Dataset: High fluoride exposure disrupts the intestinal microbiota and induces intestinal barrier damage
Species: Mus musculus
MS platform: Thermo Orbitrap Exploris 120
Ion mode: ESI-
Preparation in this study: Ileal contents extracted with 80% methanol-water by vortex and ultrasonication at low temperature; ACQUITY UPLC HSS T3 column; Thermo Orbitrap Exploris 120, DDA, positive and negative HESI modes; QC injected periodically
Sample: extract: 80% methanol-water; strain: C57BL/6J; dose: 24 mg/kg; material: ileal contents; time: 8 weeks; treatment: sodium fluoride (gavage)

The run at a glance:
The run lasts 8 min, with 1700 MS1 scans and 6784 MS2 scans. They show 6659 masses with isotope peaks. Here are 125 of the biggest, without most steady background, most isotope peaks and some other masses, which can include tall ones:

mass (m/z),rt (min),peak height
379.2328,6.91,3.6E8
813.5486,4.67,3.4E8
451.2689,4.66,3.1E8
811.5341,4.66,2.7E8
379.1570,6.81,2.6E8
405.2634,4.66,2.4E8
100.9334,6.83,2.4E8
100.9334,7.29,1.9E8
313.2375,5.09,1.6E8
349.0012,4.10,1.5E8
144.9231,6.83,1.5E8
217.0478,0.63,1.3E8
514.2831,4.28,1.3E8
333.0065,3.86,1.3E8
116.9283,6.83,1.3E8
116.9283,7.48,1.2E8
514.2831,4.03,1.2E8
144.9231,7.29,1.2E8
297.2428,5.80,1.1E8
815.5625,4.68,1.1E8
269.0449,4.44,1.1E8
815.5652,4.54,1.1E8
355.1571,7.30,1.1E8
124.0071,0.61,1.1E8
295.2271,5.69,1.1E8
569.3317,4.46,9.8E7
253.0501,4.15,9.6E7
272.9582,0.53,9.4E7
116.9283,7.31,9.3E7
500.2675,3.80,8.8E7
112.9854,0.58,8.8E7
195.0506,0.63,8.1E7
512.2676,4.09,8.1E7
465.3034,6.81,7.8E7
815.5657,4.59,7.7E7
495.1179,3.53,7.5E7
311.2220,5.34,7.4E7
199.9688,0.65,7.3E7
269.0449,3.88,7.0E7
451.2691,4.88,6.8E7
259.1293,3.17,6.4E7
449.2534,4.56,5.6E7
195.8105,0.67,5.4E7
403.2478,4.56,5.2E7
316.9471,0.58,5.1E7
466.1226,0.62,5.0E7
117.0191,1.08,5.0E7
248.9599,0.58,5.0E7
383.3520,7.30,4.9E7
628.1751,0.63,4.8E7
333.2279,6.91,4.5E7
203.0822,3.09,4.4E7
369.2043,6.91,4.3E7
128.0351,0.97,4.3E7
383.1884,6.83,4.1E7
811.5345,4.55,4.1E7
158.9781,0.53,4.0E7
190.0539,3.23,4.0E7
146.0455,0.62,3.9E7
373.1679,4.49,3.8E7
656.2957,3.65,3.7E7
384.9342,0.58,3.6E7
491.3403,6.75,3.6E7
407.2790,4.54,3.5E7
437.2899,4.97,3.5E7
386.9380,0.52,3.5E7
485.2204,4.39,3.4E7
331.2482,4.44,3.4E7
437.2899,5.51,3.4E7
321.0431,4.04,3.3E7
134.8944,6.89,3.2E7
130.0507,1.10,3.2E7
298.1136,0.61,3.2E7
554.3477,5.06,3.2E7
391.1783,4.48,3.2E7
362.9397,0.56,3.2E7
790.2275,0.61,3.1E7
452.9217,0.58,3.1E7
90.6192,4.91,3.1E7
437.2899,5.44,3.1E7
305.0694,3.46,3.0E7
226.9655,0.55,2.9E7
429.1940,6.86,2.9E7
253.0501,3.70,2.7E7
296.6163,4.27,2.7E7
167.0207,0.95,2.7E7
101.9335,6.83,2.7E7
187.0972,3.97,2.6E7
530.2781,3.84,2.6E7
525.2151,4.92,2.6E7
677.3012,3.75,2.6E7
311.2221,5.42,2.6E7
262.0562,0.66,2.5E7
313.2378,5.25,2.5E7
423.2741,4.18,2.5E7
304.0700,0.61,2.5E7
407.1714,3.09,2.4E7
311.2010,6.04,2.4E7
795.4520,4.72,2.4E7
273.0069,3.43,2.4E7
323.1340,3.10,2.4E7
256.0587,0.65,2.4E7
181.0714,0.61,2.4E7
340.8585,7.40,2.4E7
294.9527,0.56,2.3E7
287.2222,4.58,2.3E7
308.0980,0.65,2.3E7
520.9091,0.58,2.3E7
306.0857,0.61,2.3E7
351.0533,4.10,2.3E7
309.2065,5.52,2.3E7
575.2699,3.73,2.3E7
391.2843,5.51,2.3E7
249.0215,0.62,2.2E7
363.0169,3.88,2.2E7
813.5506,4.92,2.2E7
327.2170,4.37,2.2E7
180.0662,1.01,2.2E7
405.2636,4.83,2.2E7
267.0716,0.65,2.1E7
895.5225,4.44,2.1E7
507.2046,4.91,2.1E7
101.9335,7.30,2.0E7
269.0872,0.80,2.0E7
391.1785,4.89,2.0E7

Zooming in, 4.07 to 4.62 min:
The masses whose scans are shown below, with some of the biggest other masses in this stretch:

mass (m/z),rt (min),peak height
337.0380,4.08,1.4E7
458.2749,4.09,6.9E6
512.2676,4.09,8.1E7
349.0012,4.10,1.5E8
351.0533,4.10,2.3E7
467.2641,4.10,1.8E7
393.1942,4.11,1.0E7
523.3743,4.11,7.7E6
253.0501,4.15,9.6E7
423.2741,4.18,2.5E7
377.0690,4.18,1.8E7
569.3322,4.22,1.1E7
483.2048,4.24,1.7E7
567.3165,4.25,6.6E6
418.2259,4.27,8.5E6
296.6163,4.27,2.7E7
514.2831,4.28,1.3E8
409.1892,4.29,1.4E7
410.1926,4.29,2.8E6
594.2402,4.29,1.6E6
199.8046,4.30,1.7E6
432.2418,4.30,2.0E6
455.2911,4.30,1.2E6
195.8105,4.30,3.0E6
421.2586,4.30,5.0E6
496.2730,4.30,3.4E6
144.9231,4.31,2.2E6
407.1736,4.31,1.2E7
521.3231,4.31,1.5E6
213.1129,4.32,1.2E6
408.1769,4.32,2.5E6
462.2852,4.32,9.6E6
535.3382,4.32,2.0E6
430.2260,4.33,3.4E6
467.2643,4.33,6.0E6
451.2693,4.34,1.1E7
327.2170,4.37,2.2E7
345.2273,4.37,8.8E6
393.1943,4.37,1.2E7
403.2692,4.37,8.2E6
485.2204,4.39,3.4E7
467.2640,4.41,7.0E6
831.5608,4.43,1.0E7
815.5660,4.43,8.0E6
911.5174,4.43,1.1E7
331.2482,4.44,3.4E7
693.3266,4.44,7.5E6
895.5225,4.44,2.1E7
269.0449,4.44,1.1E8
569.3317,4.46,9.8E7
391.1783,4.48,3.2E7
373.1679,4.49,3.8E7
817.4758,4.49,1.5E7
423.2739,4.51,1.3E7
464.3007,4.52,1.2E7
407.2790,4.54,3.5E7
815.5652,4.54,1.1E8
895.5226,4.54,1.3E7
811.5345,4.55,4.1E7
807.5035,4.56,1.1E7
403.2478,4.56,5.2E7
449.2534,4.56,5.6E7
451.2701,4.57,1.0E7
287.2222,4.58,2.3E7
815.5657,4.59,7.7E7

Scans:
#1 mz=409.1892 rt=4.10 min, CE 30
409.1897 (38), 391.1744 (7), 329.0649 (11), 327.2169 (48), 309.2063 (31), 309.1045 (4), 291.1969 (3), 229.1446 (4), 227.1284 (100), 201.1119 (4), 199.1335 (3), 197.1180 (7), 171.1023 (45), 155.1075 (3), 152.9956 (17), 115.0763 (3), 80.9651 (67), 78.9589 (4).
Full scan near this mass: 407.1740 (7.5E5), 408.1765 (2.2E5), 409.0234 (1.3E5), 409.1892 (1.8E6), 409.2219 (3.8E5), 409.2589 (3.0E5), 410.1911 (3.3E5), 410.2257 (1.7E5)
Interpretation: Likely formula C18H34O8S ([M-H]-, ion C18H33O8S-).
Fragment ions:
409.1897 C18H33O8S- (precursor)
327.2169 C18H31O5- loss of H2O3S
309.2063 C18H29O4-
227.1284 C12H19O4- loss of C6H14O4S
197.1180 C11H17O3-
171.1023 C9H15O3-
80.9651 HO3S-
Possible structures for C18H34O8S [M-H]- (probability):
CCCCCC(O)C(CC(=O)C(O)CCCCCCCC(=O)O)S(=O)(=O)O (in silico): 0.13
CCCCCC1OC1CC(O)C(CCCCCCCC(=O)OO)S(=O)(=O)O: 0.04
not listed: 0.83

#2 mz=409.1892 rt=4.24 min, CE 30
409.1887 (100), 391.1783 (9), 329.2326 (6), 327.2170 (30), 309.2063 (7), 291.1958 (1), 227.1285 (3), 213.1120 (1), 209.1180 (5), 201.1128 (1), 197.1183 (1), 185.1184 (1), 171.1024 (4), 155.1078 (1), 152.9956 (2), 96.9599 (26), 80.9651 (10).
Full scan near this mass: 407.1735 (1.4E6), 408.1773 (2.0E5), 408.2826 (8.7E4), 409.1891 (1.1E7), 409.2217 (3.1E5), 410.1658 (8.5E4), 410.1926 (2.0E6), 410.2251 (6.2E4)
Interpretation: Likely formula C18H34O8S ([M-H]-, ion C18H33O8S-). Class: Fatty Acyls.
Fragment ions:
409.1887 C18H33O8S- (precursor)
391.1783 C18H31O7S- loss of H2O
329.2326 C18H33O5- loss of SO3
327.2170 C18H31O5- loss of H2O3S
309.2063 C18H29O4-
227.1285 C12H19O4- loss of C6H14O4S
209.1180 C12H17O3-
201.1128 C10H17O4-
171.1024 C9H15O3-
155.1078 C9H15O2-
96.9599 HO4S-
80.9651 HO3S-

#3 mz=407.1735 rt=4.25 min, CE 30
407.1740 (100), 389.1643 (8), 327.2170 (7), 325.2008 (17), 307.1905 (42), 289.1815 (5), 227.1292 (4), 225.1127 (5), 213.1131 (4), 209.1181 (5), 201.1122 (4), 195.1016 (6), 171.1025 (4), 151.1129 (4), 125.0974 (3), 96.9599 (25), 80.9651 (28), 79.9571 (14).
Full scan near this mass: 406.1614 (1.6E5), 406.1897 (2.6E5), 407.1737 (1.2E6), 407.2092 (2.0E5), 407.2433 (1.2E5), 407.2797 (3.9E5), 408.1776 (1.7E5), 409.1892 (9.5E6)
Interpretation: Composition C18H31O8S-; not identified further.
Fragment ions:
407.1740 C18H31O8S- (precursor)
389.1643 C18H29O7S- loss of H2O
327.2170 C18H31O5- loss of SO3
325.2008 C18H29O5- loss of H2O3S
307.1905 C18H27O4-
227.1292 C12H19O4- loss of C6H12O4S
225.1127 C12H17O4- loss of C6H14O4S
213.1131 C11H17O4- loss of C7H14O4S
209.1181 C12H17O3- loss of C6H14O5S
201.1122 C10H17O4-
195.1016 C11H15O3-
171.1025 C9H15O3-
151.1129 C10H15O-
125.0974 C8H13O-
96.9599 HO4S-
80.9651 HO3S-

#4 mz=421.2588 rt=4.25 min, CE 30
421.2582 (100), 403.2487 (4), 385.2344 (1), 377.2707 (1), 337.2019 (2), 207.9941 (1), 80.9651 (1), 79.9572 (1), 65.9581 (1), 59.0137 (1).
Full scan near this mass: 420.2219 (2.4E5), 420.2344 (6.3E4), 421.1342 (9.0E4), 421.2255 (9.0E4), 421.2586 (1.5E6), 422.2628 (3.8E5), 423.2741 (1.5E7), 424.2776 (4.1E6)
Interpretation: Composition C24H37O6-; not identified further.
Fragment ions:
421.2582 C24H37O6- (precursor)
403.2487 C24H35O5- loss of H2O
337.2019 C19H29O5- loss of C5H8O
59.0137 C2H3O2-

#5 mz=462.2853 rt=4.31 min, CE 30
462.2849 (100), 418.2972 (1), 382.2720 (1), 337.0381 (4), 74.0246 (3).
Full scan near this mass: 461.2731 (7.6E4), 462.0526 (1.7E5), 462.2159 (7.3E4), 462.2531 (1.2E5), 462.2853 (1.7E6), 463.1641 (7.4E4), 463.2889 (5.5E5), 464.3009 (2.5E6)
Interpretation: Likely formula C26H41NO6 ([M-H]-, ion C26H40NO6-).

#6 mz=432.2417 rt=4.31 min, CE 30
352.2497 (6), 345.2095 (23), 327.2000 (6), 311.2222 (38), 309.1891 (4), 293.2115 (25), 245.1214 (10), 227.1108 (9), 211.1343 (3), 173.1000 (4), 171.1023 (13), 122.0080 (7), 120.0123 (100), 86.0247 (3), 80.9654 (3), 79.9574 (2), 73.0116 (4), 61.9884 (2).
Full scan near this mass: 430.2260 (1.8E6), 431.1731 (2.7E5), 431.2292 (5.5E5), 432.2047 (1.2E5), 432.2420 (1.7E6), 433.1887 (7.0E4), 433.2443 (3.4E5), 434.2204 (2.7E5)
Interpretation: Candidate ion formulas, none certain: C21H38NO6S-, score 0.69. If C21H38NO6S-: peaks explained: 345.2095 C18H33O4S-, 327.2000 C18H31O3S-, 311.2222 C18H31O4-, 309.1891 C18H29O2S-, 293.2115 C18H29O3-, 245.1214 C12H21O3S-, 227.1108 C12H19O2S-, 173.1000 C9H17OS-, 171.1023 C9H15O3-, 120.0123 C3H6NO2S-, 73.0116 C3H5S-. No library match.

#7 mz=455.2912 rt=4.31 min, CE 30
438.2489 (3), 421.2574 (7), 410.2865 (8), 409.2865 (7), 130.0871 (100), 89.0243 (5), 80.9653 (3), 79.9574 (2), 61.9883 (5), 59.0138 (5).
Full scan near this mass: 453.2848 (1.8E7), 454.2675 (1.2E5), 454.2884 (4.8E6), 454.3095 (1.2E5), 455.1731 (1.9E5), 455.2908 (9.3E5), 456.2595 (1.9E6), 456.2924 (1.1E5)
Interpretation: Candidate ion formulas, none certain: C27H39N2O4-, score 0.60. If C27H39N2O4-: assigned product ions: 409.2865 C26H37N2O2-, 130.0871 C6H12NO2-, 89.0243 C3H5O3-, 59.0138 C2H3O2-. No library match.

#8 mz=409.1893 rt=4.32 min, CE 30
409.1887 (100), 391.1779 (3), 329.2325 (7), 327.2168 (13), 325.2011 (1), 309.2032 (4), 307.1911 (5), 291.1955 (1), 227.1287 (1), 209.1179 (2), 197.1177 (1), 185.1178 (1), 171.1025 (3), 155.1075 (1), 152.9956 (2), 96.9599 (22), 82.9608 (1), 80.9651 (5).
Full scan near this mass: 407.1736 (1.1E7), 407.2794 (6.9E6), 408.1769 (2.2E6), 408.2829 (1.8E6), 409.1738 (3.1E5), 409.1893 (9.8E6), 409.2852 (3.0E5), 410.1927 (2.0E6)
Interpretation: Likely formula C18H34O8S ([M-H]-, ion C18H33O8S-). Class: Fatty Acyls.
Fragment ions:
409.1887 C18H33O8S- (precursor)
391.1779 C18H31O7S- loss of H2O
329.2325 C18H33O5- loss of SO3
327.2168 C18H31O5- loss of H2O3S
307.1911 C18H27O4-
209.1179 C12H17O3-
171.1025 C9H15O3-
155.1075 C9H15O2-
96.9599 HO4S-
80.9651 HO3S-

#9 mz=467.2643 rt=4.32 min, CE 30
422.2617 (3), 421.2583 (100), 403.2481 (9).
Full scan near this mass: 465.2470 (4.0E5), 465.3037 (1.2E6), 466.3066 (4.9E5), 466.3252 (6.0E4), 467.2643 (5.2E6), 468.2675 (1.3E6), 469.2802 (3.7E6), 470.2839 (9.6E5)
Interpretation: Composition C25H39O8-; not identified further. Class: Steroids and steroid derivatives.
Fragment ions:
421.2583 C24H37O6- loss of CH2O2
403.2481 C24H35O5- loss of CH2O2 + H2O

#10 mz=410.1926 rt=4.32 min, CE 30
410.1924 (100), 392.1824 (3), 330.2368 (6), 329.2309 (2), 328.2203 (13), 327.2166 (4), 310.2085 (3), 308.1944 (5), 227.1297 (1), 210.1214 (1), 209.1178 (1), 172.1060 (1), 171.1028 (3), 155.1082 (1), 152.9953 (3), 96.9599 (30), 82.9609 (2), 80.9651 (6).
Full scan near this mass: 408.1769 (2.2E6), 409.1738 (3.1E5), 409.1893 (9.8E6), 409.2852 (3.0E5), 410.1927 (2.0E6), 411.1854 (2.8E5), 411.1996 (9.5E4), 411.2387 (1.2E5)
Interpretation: Likely formula C18H34O8S ([M-H]-, ion C18H33O8S-). The selected precursor is its M+1 isotope peak.

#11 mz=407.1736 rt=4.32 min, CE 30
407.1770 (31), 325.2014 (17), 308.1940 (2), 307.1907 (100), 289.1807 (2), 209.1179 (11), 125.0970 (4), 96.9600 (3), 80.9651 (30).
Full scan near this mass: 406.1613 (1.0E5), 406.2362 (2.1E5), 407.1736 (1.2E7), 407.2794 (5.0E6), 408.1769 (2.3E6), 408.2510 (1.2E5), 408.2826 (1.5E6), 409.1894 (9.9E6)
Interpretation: Composition C18H31O8S-; not identified further.
Fragment ions:
407.1770 C18H31O8S- (precursor)
325.2014 C18H29O5- loss of H2O3S
307.1907 C18H27O4-
209.1179 C12H17O3- loss of C6H14O5S
80.9651 HO3S-

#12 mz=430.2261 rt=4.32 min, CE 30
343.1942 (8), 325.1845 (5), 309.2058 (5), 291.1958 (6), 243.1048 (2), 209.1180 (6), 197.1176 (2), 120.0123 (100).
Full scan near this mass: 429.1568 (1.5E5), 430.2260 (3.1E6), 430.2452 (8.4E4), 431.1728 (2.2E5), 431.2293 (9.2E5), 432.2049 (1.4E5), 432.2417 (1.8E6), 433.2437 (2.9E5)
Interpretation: Best ion formula, uncertain: C21H36NO6S-.
Fragment ions:
343.1942 C18H31O4S- loss of C3H5NO2
325.1845 C18H29O3S- loss of C3H7NO3
309.2058 C18H29O4- loss of C3H7NO2S
291.1958 C18H27O3- loss of C3H9NO3S
209.1180 C12H17O3-
120.0123 C3H6NO2S-

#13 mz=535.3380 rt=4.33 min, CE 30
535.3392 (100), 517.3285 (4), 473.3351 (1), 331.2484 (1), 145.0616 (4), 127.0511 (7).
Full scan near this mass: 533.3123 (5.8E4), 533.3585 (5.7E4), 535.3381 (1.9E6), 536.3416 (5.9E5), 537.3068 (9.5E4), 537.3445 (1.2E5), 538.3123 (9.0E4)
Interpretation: Gln-CA, CC(CCC(=O)NC(CCC(N)=O)C(=O)O)C1CCC2C3C(O)CC4CC(O)CCC4(C)C3CC(O)C12C or a close isomer (C29H48N2O7, [M-H]-). Class: Steroids and steroid derivatives.
Fragment ions:
535.3392 C29H47N2O7- (precursor)
517.3285 C29H45N2O6- loss of H2O
331.2484 C18H35O5-
145.0616 C5H9N2O3-
127.0511 C5H7N2O2-

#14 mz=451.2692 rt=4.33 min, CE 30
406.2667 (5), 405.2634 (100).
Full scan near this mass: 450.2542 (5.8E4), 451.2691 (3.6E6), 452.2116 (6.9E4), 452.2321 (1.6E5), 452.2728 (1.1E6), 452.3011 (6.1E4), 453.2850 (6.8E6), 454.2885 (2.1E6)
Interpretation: Composition C25H39O7-; not identified further. Class: Steroids and steroid derivatives.
Fragment ions:
405.2634 C24H37O5- loss of CH2O2

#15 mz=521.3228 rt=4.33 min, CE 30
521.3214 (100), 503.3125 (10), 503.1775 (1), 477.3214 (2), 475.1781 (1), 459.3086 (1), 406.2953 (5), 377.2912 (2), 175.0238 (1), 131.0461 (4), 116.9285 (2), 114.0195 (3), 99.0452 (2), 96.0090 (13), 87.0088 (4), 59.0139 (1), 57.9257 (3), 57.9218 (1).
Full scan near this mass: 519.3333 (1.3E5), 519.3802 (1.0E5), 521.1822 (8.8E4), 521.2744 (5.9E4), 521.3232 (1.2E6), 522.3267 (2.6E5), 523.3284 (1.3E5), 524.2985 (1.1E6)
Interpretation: Composition C28H45N2O7-; not identified further. Class: Steroids and steroid derivatives.
Fragment ions:
521.3214 C28H45N2O7- (precursor)
503.3125 C28H43N2O6- loss of H2O
406.2953 C24H40NO4- loss of C4H5NO3
377.2912 C20H41O6- loss of C8H4N2O
175.0238 C6H7O6-
131.0461 C4H7N2O3-
114.0195 C4H4NO3-
99.0452 C5H7O2-
96.0090 C4H2NO2-
87.0088 C3H3O3-
59.0139 C2H3O2-

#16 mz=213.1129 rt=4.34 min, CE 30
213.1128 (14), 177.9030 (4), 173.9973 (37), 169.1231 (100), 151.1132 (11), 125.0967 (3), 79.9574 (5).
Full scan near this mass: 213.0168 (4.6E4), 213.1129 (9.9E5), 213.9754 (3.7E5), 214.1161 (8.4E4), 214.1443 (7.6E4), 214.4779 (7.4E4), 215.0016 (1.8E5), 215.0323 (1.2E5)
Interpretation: Likely formula C11H18O4 ([M-H]-, ion C11H17O4-).
Fragment ions:
213.1128 C11H17O4- (precursor)
169.1231 C10H17O2- loss of CO2
151.1132 C10H15O- loss of CH2O3

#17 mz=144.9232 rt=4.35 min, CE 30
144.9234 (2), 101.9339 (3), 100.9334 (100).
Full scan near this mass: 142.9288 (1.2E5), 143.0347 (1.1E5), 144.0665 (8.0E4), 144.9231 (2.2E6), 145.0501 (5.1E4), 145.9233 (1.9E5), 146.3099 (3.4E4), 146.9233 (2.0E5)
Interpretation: Likely inorganic or metal-containing ion. This scan alone may not settle the call.

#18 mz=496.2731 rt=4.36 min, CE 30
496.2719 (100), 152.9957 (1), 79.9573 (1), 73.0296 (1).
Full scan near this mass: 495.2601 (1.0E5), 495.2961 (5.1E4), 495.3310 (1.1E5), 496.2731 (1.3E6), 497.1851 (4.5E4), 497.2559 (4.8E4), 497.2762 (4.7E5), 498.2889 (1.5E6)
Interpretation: Best ion formula, uncertain: C26H42NO6S-. This ion alone may not settle the call.
Fragment ions:
496.2719 C26H42NO6S- (precursor)
73.0296 C3H5O2-

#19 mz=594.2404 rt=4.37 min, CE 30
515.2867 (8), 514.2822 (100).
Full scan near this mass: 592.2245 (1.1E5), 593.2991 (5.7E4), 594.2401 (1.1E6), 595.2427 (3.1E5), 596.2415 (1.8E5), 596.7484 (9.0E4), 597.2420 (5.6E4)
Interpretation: Best ion formula, uncertain: C26H44NO10S2-.
Fragment ions:
514.2822 C26H44NO7S- loss of SO3

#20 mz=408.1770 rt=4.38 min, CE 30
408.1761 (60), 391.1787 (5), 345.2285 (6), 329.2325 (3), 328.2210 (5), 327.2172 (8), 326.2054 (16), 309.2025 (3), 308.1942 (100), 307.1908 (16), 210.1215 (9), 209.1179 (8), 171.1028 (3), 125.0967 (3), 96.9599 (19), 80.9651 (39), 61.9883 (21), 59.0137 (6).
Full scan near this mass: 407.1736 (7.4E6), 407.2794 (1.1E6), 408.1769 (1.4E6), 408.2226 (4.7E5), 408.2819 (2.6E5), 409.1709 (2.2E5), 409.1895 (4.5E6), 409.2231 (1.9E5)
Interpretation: Best ion formula, uncertain: C18H31O8S-. The selected precursor is its M+1 isotope peak.

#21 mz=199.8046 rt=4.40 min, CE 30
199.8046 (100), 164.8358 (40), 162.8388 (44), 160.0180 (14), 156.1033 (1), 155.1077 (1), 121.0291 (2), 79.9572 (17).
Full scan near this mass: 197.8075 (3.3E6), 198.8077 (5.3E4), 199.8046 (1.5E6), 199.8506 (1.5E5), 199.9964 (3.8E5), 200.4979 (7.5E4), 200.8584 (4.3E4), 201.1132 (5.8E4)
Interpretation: Likely inorganic or metal-containing ion.

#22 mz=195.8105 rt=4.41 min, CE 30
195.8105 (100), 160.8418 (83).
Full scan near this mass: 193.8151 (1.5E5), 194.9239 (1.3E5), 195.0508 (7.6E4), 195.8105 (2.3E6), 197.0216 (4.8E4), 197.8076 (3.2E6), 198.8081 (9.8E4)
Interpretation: Likely inorganic or metal-containing ion. This scan alone may not settle the call.

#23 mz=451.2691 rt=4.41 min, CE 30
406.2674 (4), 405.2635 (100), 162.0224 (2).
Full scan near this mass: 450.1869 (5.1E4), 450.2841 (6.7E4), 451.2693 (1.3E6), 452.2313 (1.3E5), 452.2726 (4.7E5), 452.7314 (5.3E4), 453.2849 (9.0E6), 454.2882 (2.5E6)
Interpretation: Composition C25H39O7-; not identified further. Class: Steroids and steroid derivatives.
Fragment ions:
405.2635 C24H37O5- loss of CH2O2

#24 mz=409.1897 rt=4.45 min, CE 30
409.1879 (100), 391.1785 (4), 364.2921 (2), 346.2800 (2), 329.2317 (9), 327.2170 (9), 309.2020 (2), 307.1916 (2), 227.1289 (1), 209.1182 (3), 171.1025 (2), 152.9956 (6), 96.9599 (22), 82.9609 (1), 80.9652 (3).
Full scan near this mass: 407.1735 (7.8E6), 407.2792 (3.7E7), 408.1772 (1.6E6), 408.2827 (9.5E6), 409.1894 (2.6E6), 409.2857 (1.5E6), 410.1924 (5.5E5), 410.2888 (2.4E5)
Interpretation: Likely formula C18H34O8S ([M-H]-, ion C18H33O8S-).
Fragment ions:
409.1879 C18H33O8S- (precursor)
391.1785 C18H31O7S- loss of H2O
329.2317 C18H33O5- loss of SO3
327.2170 C18H31O5- loss of H2O3S
307.1916 C18H27O4-
227.1289 C12H19O4- loss of C6H14O4S
209.1182 C12H17O3-
171.1025 C9H15O3-
96.9599 HO4S-
80.9652 HO3S-

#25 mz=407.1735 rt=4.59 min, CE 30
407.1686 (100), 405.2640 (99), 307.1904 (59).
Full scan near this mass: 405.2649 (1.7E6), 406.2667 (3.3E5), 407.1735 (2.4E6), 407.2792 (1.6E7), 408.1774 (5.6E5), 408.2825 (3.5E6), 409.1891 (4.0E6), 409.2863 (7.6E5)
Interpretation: Best ion formula, uncertain: C18H31O8S-. This scan alone may not settle the call. The spectrum may be mixed.

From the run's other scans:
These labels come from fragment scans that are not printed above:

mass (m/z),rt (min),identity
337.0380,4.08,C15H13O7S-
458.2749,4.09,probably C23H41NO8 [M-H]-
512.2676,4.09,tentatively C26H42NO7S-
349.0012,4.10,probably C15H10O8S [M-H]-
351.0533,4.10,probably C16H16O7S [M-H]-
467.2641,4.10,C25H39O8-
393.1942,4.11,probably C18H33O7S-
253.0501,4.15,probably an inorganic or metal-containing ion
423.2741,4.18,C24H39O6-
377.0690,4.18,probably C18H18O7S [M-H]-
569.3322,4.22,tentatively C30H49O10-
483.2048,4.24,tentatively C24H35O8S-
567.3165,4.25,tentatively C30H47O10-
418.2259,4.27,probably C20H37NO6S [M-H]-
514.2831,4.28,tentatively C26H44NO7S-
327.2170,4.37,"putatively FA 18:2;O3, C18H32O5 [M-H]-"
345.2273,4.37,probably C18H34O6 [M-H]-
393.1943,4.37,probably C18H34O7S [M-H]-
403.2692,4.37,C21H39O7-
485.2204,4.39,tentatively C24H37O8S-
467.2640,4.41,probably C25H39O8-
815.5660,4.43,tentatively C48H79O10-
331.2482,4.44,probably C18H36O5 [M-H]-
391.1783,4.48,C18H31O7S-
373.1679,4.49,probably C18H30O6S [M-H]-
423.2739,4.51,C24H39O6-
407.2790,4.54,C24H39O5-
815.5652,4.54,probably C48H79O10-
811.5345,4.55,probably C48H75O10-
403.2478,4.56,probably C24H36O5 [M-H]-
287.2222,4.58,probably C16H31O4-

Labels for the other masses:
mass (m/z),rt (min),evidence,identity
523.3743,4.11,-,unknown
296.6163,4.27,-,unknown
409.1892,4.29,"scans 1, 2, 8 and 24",probably C18H34O8S [M-H]-
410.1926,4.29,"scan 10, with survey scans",probably an isotope peak of 409.1892
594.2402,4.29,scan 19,tentatively C26H44NO10S2-
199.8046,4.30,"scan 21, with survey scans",probably an isotope peak of 197.8076
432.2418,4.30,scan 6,unknown
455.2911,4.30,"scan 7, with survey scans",probably an isotope peak of 453.2847
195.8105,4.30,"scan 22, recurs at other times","probably an inorganic or metal-containing ion (perhaps background, or a peak's tail)"
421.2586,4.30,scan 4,C24H37O6-
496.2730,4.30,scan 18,tentatively C26H42NO6S-
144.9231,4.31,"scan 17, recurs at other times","probably an inorganic or metal-containing ion (perhaps background, or a peak's tail)"
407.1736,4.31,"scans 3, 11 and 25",C18H31O8S-
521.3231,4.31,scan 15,C28H45N2O7-
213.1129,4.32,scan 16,probably C11H18O4 [M-H]-
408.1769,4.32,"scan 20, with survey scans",probably an isotope peak of 407.1736
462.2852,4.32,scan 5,probably C26H41NO6 [M-H]-
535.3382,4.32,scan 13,"Gln-CA or an isomer, C29H48N2O7 [M-H]-"
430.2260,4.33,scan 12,tentatively C21H36NO6S-
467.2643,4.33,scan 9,C25H39O8-
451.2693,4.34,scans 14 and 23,C25H39O7-
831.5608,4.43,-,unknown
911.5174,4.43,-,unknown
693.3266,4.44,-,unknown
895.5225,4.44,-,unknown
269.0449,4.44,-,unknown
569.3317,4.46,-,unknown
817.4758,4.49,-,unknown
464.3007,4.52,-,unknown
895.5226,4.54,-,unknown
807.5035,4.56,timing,probably [2M-H]- of the molecule that gives 403.2478 (C24H36O5)
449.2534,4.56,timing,probably [M+HCOO]- of the molecule that gives 403.2478 (C24H36O5)
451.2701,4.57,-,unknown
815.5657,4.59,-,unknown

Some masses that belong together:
- At 4.56 min, 3 masses probably come from one molecule, C24H36O5: 403.2478 [M-H]-, 449.2534 [M+HCOO]- and 807.5035 [2M-H]-.